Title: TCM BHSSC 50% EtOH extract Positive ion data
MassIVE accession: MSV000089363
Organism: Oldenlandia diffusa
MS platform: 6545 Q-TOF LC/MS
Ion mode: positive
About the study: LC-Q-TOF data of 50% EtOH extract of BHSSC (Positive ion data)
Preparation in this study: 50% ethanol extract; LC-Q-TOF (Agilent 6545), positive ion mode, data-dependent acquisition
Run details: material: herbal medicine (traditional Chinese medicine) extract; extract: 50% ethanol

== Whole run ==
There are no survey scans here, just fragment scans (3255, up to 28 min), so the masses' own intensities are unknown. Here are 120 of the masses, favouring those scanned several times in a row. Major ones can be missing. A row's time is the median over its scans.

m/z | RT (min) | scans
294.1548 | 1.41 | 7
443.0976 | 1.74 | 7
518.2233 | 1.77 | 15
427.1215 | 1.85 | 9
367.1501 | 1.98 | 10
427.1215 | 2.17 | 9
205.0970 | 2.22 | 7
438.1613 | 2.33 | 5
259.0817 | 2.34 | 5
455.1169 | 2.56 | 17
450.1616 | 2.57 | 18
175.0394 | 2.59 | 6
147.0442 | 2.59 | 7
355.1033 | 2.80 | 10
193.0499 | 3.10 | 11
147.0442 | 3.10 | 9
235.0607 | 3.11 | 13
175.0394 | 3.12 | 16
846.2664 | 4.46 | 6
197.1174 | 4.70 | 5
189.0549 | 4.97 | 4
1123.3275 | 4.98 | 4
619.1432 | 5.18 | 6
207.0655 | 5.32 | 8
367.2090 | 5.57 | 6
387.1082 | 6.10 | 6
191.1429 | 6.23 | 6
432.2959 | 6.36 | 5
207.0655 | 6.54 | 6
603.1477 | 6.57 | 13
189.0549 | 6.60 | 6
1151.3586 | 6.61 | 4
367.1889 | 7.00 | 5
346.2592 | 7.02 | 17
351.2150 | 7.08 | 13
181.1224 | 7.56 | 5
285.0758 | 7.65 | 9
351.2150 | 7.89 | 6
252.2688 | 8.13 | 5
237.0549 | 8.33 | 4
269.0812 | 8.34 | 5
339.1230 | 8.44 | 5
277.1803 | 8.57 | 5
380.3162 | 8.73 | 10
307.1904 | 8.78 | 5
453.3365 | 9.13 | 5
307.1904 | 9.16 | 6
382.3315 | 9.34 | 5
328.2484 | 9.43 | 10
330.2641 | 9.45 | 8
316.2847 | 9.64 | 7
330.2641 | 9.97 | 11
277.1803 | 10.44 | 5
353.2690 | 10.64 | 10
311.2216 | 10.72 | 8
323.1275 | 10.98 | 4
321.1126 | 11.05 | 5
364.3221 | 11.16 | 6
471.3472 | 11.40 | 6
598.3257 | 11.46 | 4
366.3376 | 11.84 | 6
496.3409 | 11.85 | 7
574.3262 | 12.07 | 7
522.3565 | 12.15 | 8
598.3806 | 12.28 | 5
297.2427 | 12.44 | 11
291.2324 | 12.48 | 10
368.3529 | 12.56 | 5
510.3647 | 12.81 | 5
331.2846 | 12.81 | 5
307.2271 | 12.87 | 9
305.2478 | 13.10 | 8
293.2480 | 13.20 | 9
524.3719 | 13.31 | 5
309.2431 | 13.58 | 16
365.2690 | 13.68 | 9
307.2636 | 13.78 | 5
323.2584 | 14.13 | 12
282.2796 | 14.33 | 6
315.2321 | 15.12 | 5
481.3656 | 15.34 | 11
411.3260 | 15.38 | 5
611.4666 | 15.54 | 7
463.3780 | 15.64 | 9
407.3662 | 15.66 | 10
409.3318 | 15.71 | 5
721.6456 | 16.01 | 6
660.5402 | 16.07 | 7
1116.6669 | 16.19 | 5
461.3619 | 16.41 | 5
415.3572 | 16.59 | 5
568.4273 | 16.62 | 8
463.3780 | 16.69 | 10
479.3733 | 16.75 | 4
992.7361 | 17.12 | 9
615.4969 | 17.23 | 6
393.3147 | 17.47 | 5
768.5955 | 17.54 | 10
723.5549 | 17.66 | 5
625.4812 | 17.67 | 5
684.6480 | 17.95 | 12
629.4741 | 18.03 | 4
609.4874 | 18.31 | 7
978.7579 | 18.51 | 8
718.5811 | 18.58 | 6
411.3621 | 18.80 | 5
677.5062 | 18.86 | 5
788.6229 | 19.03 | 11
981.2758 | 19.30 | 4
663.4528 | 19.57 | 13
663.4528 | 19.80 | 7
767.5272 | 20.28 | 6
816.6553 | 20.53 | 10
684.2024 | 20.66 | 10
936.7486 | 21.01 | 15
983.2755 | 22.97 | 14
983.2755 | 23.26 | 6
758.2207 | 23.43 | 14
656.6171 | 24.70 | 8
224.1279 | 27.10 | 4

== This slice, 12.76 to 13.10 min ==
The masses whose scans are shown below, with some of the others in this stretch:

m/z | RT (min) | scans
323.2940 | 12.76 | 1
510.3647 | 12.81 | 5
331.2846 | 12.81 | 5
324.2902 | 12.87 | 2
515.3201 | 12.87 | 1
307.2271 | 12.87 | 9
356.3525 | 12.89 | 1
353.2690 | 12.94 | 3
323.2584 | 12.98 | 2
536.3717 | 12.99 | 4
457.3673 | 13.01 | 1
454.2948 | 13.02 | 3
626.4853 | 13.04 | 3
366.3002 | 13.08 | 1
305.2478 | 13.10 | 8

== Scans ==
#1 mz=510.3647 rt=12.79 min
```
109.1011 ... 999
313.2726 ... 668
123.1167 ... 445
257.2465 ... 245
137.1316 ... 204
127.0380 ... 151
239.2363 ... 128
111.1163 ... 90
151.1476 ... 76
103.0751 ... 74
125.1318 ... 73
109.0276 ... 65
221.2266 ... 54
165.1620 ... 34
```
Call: A weak lead: MGMG 16:0, C25H48O9, [M+NH4]+.
Fragment ions: m/z 103.0751 C5H11O2+; m/z 109.0276 C6H5O2+; m/z 109.1011 C8H13+; m/z 111.1163 C8H15+; m/z 123.1167 C9H15+; m/z 125.1318 C9H17+; m/z 127.0380 C6H7O3+; m/z 137.1316 C10H17+; m/z 151.1476 C11H19+; m/z 221.2266 C16H29+; m/z 239.2363 C16H31O+; m/z 257.2465 C16H33O2+; m/z 313.2726 C19H37O3+

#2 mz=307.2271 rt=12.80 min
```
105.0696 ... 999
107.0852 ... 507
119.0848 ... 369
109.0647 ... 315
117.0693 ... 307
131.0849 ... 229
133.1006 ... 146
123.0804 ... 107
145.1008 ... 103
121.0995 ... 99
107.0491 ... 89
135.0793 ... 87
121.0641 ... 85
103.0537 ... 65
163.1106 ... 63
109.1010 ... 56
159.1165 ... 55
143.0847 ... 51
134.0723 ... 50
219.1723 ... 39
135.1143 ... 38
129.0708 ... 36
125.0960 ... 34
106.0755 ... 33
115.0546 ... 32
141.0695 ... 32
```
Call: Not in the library, but it fragments like boldenone-m (CC12C=CC(=O)CC1CCC1C2CCC2(C)C(O)CCC12) offset by +18.0106 = +H2O. 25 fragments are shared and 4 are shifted. That gives C19H31O3+. Treat the relationship as a lead only.
Fragment ions: m/z 103.0537 C8H7+; m/z 105.0696 C8H9+; m/z 107.0491 C7H7O+; m/z 107.0852 C8H11+; m/z 109.0647 C7H9O+; m/z 109.1010 C8H13+; m/z 115.0546 C9H7+; m/z 117.0693 C9H9+; m/z 119.0848 C9H11+; m/z 121.0641 C8H9O+; m/z 123.0804 C8H11O+; m/z 125.0960 C8H13O+; m/z 131.0849 C10H11+; m/z 135.0793 C9H11O+; m/z 141.0695 C11H9+; m/z 143.0847 C11H11+; m/z 145.1008 C11H13+; m/z 159.1165 C12H15+; m/z 163.1106 C11H15O+

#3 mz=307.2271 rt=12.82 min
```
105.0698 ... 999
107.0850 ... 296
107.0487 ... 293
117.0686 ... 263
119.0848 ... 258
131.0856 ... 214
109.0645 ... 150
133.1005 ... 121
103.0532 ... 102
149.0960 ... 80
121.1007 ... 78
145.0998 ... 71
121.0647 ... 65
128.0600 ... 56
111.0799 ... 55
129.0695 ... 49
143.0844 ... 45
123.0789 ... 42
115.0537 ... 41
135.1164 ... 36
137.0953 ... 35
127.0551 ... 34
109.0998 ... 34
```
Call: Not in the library, but it fragments like 1 androstenediol (CC12C=CC(O)CC1CCC1C2CCC2(C)C(O)CCC12) offset by +15.9949 = +O. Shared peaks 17, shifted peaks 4. So [M+H]+ of C19H30O3. The formula is firmer than the structure.
Fragment ions: m/z 103.0532 C8H7+; m/z 105.0698 C8H9+; m/z 107.0487 C7H7O+; m/z 107.0850 C8H11+; m/z 109.0645 C7H9O+; m/z 111.0799 C7H11O+; m/z 115.0537 C9H7+; m/z 117.0686 C9H9+; m/z 119.0848 C9H11+; m/z 121.0647 C8H9O+; m/z 129.0695 C10H9+; m/z 131.0856 C10H11+; m/z 143.0844 C11H11+; m/z 145.0998 C11H13+

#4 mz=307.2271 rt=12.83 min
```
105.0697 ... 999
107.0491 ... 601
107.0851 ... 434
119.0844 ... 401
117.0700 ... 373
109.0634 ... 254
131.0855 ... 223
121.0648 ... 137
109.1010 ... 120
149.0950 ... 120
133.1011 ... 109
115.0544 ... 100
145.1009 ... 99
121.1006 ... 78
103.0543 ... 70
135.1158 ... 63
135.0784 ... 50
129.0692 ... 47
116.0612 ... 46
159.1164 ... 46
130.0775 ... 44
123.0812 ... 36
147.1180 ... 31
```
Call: Ion formula C19H31O3+; adduct and structure open.
Fragment ions: m/z 103.0543 C8H7+; m/z 105.0697 C8H9+; m/z 107.0491 C7H7O+; m/z 107.0851 C8H11+; m/z 109.0634 C7H9O+; m/z 109.1010 C8H13+; m/z 115.0544 C9H7+; m/z 117.0700 C9H9+; m/z 119.0844 C9H11+; m/z 121.0648 C8H9O+; m/z 129.0692 C10H9+; m/z 131.0855 C10H11+; m/z 135.1158 C10H15+; m/z 145.1009 C11H13+; m/z 149.0950 C10H13O+; m/z 159.1164 C12H15+

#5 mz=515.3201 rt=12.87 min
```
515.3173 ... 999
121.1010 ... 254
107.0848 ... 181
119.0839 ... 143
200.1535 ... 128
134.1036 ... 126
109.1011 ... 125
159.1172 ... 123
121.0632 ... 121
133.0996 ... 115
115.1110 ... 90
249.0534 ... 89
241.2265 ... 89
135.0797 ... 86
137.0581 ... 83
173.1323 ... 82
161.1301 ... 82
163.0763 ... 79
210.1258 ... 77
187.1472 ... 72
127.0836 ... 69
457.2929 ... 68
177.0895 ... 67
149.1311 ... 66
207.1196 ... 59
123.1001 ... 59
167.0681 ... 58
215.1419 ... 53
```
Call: Elutes with scan 1, and the two masses fit one molecule, C25H48O9, as [M+NH4]+ there and [M+Na]+ here. A weak lead: MGMG 16:0, C25H48O9, [M+Na]+. This ion alone may not settle the call.
Fragment ions: m/z 107.0848 C8H11+; m/z 109.1011 C8H13+; m/z 115.1110 C7H15O+; m/z 135.0797 C9H11O+; m/z 149.1311 C11H17+; m/z 159.1172 C12H15+; m/z 167.0681 C7H12NaO3+; m/z 173.1323 C13H17+; m/z 177.0895 C11H13O2+; m/z 187.1472 C14H19+; m/z 215.1419 C15H19O+; m/z 515.3173 C25H48NaO9+ (precursor)

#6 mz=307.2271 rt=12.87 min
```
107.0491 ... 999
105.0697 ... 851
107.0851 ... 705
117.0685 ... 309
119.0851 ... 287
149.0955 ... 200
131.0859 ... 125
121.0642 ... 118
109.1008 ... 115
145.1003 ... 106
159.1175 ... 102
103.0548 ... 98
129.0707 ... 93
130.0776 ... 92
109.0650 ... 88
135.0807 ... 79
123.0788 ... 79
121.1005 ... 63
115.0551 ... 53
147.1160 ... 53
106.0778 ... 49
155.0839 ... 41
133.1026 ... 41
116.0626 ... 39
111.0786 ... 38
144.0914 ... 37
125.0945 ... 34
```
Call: Ion formula C19H31O3+; adduct and structure open.
Fragment ions: m/z 103.0548 C8H7+; m/z 105.0697 C8H9+; m/z 107.0491 C7H7O+; m/z 107.0851 C8H11+; m/z 109.0650 C7H9O+; m/z 109.1008 C8H13+; m/z 117.0685 C9H9+; m/z 119.0851 C9H11+; m/z 121.0642 C8H9O+; m/z 131.0859 C10H11+; m/z 135.0807 C9H11O+; m/z 145.1003 C11H13+; m/z 147.1160 C11H15+; m/z 149.0955 C10H13O+

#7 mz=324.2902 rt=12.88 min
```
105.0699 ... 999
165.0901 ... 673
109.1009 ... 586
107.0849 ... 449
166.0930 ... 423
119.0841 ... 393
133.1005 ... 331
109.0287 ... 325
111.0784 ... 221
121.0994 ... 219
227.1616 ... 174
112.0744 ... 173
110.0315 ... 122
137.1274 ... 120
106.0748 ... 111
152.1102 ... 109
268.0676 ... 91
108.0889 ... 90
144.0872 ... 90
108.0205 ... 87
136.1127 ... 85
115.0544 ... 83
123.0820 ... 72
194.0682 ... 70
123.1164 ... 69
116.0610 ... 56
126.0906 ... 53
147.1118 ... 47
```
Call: Ion formula C20H38NO2+; adduct and structure open.
Fragment ions: m/z 105.0699 C8H9+; m/z 107.0849 C8H11+; m/z 109.0287 C6H5O2+; m/z 109.1009 C8H13+; m/z 115.0544 C9H7+; m/z 123.1164 C9H15+; m/z 165.0901 C10H13O2+

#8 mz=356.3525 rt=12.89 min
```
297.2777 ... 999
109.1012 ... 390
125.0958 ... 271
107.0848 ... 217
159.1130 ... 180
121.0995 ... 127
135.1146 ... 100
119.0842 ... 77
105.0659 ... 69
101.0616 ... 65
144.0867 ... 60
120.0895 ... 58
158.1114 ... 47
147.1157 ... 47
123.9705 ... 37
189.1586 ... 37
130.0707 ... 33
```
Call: Ion formula C22H46NO2+; adduct and structure open.
Fragment ions: m/z 107.0848 C8H11+; m/z 109.1012 C8H13+; m/z 119.0842 C9H11+; m/z 125.0958 C8H13O+; m/z 147.1157 C11H15+; m/z 297.2777 C19H37O2+ loss of C3H9N

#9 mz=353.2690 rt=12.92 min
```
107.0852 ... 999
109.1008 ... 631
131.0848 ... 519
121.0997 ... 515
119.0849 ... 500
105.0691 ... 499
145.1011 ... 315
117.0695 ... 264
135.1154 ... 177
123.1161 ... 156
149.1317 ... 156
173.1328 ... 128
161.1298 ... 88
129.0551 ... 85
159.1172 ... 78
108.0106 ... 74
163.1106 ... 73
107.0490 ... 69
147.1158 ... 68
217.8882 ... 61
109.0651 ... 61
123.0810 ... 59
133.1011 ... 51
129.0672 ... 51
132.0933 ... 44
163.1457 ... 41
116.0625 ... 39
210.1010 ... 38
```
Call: Likely the lipid MG 18:3 (C21H36O4, [M+H]+).
Fragment ions: m/z 105.0691 C8H9+; m/z 107.0490 C7H7O+; m/z 107.0852 C8H11+; m/z 109.0651 C7H9O+; m/z 109.1008 C8H13+; m/z 117.0695 C9H9+; m/z 119.0849 C9H11+; m/z 123.0810 C8H11O+; m/z 123.1161 C9H15+; m/z 129.0551 C6H9O3+; m/z 131.0848 C10H11+; m/z 135.1154 C10H15+; m/z 145.1011 C11H13+; m/z 147.1158 C11H15+; m/z 149.1317 C11H17+; m/z 159.1172 C12H15+; m/z 163.1106 C11H15O+; m/z 173.1328 C13H17+

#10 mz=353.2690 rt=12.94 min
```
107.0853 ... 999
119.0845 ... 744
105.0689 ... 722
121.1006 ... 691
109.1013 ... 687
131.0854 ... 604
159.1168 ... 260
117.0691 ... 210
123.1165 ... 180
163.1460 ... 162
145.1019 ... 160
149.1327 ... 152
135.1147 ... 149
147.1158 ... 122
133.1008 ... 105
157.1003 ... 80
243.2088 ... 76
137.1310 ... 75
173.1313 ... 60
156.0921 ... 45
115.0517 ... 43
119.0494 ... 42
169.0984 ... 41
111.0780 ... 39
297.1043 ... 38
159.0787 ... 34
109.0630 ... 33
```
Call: Likely the lipid MG 18:3 (C21H36O4, [M+H]+).
Fragment ions: m/z 105.0689 C8H9+; m/z 107.0853 C8H11+; m/z 109.1013 C8H13+; m/z 117.0691 C9H9+; m/z 119.0494 C8H7O+; m/z 119.0845 C9H11+; m/z 123.1165 C9H15+; m/z 131.0854 C10H11+; m/z 137.1310 C10H17+; m/z 147.1158 C11H15+; m/z 149.1327 C11H17+; m/z 157.1003 C12H13+; m/z 159.1168 C12H15+; m/z 173.1313 C13H17+; m/z 243.2088 C18H27+

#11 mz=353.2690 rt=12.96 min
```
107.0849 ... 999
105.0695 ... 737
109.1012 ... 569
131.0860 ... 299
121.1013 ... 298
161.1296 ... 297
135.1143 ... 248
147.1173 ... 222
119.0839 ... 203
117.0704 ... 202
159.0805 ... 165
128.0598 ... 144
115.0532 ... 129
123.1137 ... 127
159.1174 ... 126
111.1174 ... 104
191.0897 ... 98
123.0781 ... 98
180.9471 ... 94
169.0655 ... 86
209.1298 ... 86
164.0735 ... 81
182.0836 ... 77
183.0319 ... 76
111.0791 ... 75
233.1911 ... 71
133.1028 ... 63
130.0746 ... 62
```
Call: A weak lead: MG 18:3, C21H36O4, [M+H]+.
Fragment ions: m/z 105.0695 C8H9+; m/z 107.0849 C8H11+; m/z 109.1012 C8H13+; m/z 111.0791 C7H11O+; m/z 111.1174 C8H15+; m/z 115.0532 C9H7+; m/z 117.0704 C9H9+; m/z 131.0860 C10H11+; m/z 159.0805 C11H11O+

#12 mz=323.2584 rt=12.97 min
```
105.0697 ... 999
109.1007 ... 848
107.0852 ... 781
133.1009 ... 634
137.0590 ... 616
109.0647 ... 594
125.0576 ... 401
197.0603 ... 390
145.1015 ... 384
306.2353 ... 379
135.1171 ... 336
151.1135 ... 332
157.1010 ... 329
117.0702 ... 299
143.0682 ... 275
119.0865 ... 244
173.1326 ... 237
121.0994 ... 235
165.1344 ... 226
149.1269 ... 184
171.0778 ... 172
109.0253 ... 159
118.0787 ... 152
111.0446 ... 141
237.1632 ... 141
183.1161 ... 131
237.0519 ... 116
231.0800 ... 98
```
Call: Ion formula C20H35O3+; adduct and structure open.
Fragment ions: m/z 105.0697 C8H9+; m/z 107.0852 C8H11+; m/z 109.0647 C7H9O+; m/z 109.1007 C8H13+; m/z 111.0446 C6H7O2+; m/z 117.0702 C9H9+; m/z 135.1171 C10H15+; m/z 137.0590 C8H9O2+; m/z 145.1015 C11H13+; m/z 157.1010 C12H13+; m/z 173.1326 C13H17+

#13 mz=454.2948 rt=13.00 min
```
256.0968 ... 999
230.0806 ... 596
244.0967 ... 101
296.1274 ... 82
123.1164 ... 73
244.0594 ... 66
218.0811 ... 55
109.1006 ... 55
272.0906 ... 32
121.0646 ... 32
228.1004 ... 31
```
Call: [M+H]+ of C28H39NO4; a weak lead is sambutoxin, CCC(C)CC(C)C=C(C)C1OC(c2c(O)c(-c3ccc(O)cc3)cn(C)c2=O)CCC1C or something close to it. Likely class: Prenol lipids.
Fragment ions: m/z 109.1006 C8H13+; m/z 123.1164 C9H15+; m/z 218.0811 C12H12NO3+; m/z 230.0806 C13H12NO3+; m/z 244.0594 C13H10NO4+; m/z 244.0967 C14H14NO3+; m/z 256.0968 C15H14NO3+; m/z 296.1274 C18H18NO3+
Chance of each structure for C28H39NO4 [M+H]+: sambutoxin, CCC(C)CC(C)C=C(C)C1OC(c2c(O)c(-c3ccc(O)cc3)cn(C)c2=O)CCC1C (39%); something else (61%)

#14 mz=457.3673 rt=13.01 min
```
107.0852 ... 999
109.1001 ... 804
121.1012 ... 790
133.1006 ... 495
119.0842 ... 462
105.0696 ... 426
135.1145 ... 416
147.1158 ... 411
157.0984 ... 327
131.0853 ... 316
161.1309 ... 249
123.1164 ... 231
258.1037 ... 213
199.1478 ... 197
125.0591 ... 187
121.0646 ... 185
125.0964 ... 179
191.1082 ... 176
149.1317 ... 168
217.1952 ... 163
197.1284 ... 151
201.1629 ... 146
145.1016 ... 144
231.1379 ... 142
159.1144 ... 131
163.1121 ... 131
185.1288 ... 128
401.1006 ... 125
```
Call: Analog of Orbifomitellic acid (CC(C)=CCCC(C)C1CCC2(C)C3=C(CCC12C)C1(C)CCC(O)C(C)(C(=O)O)C1CC3=O); mass difference -13.9793, +H2 -O. (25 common, 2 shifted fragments) So [M+H]+ of C30H48O3. The link is tentative.
Fragment ions: m/z 105.0696 C8H9+; m/z 107.0852 C8H11+; m/z 109.1001 C8H13+; m/z 119.0842 C9H11+; m/z 121.0646 C8H9O+; m/z 123.1164 C9H15+; m/z 131.0853 C10H11+; m/z 145.1016 C11H13+; m/z 147.1158 C11H15+; m/z 149.1317 C11H17+; m/z 199.1478 C15H19+; m/z 201.1629 C15H21+

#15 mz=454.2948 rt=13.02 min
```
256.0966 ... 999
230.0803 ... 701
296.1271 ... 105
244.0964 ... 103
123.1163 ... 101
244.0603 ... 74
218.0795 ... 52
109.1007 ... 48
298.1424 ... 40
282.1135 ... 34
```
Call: [M+H]+ of C28H39NO4; a weak lead is sambutoxin, CCC(C)CC(C)C=C(C)C1OC(c2c(O)c(-c3ccc(O)cc3)cn(C)c2=O)CCC1C or something close to it. Likely class: Prenol lipids.
Fragment ions: m/z 109.1007 C8H13+; m/z 123.1163 C9H15+; m/z 218.0795 C12H12NO3+; m/z 230.0803 C13H12NO3+; m/z 244.0603 C13H10NO4+; m/z 244.0964 C14H14NO3+; m/z 256.0966 C15H14NO3+; m/z 296.1271 C18H18NO3+; m/z 298.1424 C18H20NO3+
Chance of each structure for C28H39NO4 [M+H]+: sambutoxin, CCC(C)CC(C)C=C(C)C1OC(c2c(O)c(-c3ccc(O)cc3)cn(C)c2=O)CCC1C (39%); something else (61%)

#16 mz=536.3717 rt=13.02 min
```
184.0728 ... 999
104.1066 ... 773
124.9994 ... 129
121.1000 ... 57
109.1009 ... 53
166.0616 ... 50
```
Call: Lipid: LPC 19:1 (C27H54NO7P, [M+H]+).
Fragment ions: m/z 104.1066 C5H14NO+; m/z 109.1009 C8H13+; m/z 124.9994 C2H6O4P+; m/z 166.0616 C5H13NO3P+; m/z 184.0728 C5H15NO4P+

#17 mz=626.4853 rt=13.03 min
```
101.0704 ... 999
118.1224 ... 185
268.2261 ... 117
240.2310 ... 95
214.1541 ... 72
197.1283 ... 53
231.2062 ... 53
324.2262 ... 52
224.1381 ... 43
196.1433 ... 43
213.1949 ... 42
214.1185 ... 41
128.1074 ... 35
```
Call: Tentative composition C33H64N5O6+.
Fragment ions: m/z 101.0704 C4H9N2O+; m/z 118.1224 C6H16NO+; m/z 196.1433 C10H18N3O+; m/z 197.1283 C10H17N2O2+; m/z 213.1949 C12H25N2O+; m/z 214.1185 C9H16N3O3+; m/z 214.1541 C10H20N3O2+; m/z 224.1381 C11H18N3O2+; m/z 231.2062 C12H27N2O2+; m/z 240.2310 C15H30NO+; m/z 268.2261 C16H30NO2+; m/z 324.2262 C17H30N3O3+

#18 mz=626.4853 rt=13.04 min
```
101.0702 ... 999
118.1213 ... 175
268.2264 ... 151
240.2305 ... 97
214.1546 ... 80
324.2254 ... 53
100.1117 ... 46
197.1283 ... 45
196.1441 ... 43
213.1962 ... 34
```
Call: Tentative composition C33H64N5O6+.
Fragment ions: m/z 100.1117 C6H14N+; m/z 101.0702 C4H9N2O+; m/z 118.1213 C6H16NO+; m/z 196.1441 C10H18N3O+; m/z 197.1283 C10H17N2O2+; m/z 214.1546 C10H20N3O2+; m/z 240.2305 C15H30NO+; m/z 268.2264 C16H30NO2+; m/z 324.2254 C17H30N3O3+

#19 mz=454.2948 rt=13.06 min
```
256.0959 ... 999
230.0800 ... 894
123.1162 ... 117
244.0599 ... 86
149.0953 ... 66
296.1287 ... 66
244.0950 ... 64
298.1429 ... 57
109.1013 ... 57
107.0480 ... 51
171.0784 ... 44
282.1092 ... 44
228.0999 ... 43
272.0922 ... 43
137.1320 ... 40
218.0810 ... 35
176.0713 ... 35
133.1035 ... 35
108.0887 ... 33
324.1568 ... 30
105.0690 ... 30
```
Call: [M+H]+ of C28H39NO4; a weak lead is sambutoxin, CCC(C)CC(C)C=C(C)C1OC(c2c(O)c(-c3ccc(O)cc3)cn(C)c2=O)CCC1C or something close to it.
Fragment ions: m/z 107.0480 C7H7O+; m/z 109.1013 C8H13+; m/z 123.1162 C9H15+; m/z 137.1320 C10H17+; m/z 149.0953 C10H13O+; m/z 228.0999 C14H14NO2+; m/z 230.0800 C13H12NO3+; m/z 244.0599 C13H10NO4+; m/z 244.0950 C14H14NO3+; m/z 256.0959 C15H14NO3+; m/z 272.0922 C15H14NO4+; m/z 296.1287 C18H18NO3+; m/z 298.1429 C18H20NO3+
Chance of each structure for C28H39NO4 [M+H]+: sambutoxin, CCC(C)CC(C)C=C(C)C1OC(c2c(O)c(-c3ccc(O)cc3)cn(C)c2=O)CCC1C (39%); something else (61%)

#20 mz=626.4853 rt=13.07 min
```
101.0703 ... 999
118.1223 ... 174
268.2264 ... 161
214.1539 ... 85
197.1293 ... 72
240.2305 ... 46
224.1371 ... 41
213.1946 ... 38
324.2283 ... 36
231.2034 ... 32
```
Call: Tentative composition C33H64N5O6+.
Fragment ions: m/z 101.0703 C4H9N2O+; m/z 118.1223 C6H16NO+; m/z 214.1539 C10H20N3O2+; m/z 240.2305 C15H30NO+; m/z 268.2264 C16H30NO2+

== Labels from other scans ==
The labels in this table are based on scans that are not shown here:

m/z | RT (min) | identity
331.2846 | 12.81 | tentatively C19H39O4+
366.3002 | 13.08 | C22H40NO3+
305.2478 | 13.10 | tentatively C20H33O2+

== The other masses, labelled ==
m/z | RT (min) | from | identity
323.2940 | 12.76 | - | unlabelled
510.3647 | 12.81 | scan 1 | tentatively MGMG 16:0, C25H48O9 [M+NH4]+
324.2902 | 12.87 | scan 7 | C20H38NO2+
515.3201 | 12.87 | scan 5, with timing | probably [M+Na]+ of the molecule that gives 510.3647 (tentatively MGMG 16:0)
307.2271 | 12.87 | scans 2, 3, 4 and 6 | probably C19H30O3 [M+H]+
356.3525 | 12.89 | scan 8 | C22H46NO2+
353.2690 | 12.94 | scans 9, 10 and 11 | likely MG 18:3, C21H36O4 [M+H]+
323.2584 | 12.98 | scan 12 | C20H35O3+
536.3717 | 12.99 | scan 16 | LPC 19:1, C27H54NO7P [M+H]+
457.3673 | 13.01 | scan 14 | probably C30H48O3 [M+H]+
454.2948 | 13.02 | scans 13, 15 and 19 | tentatively sambutoxin or an isomer, C28H39NO4 [M+H]+
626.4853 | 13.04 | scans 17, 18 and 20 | tentatively C33H64N5O6+

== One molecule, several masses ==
- At 12.81 min, 2 masses probably come from one molecule, tentatively MGMG 16:0 (C25H48O9): 510.3647 [M+NH4]+ and 515.3201 [M+Na]+.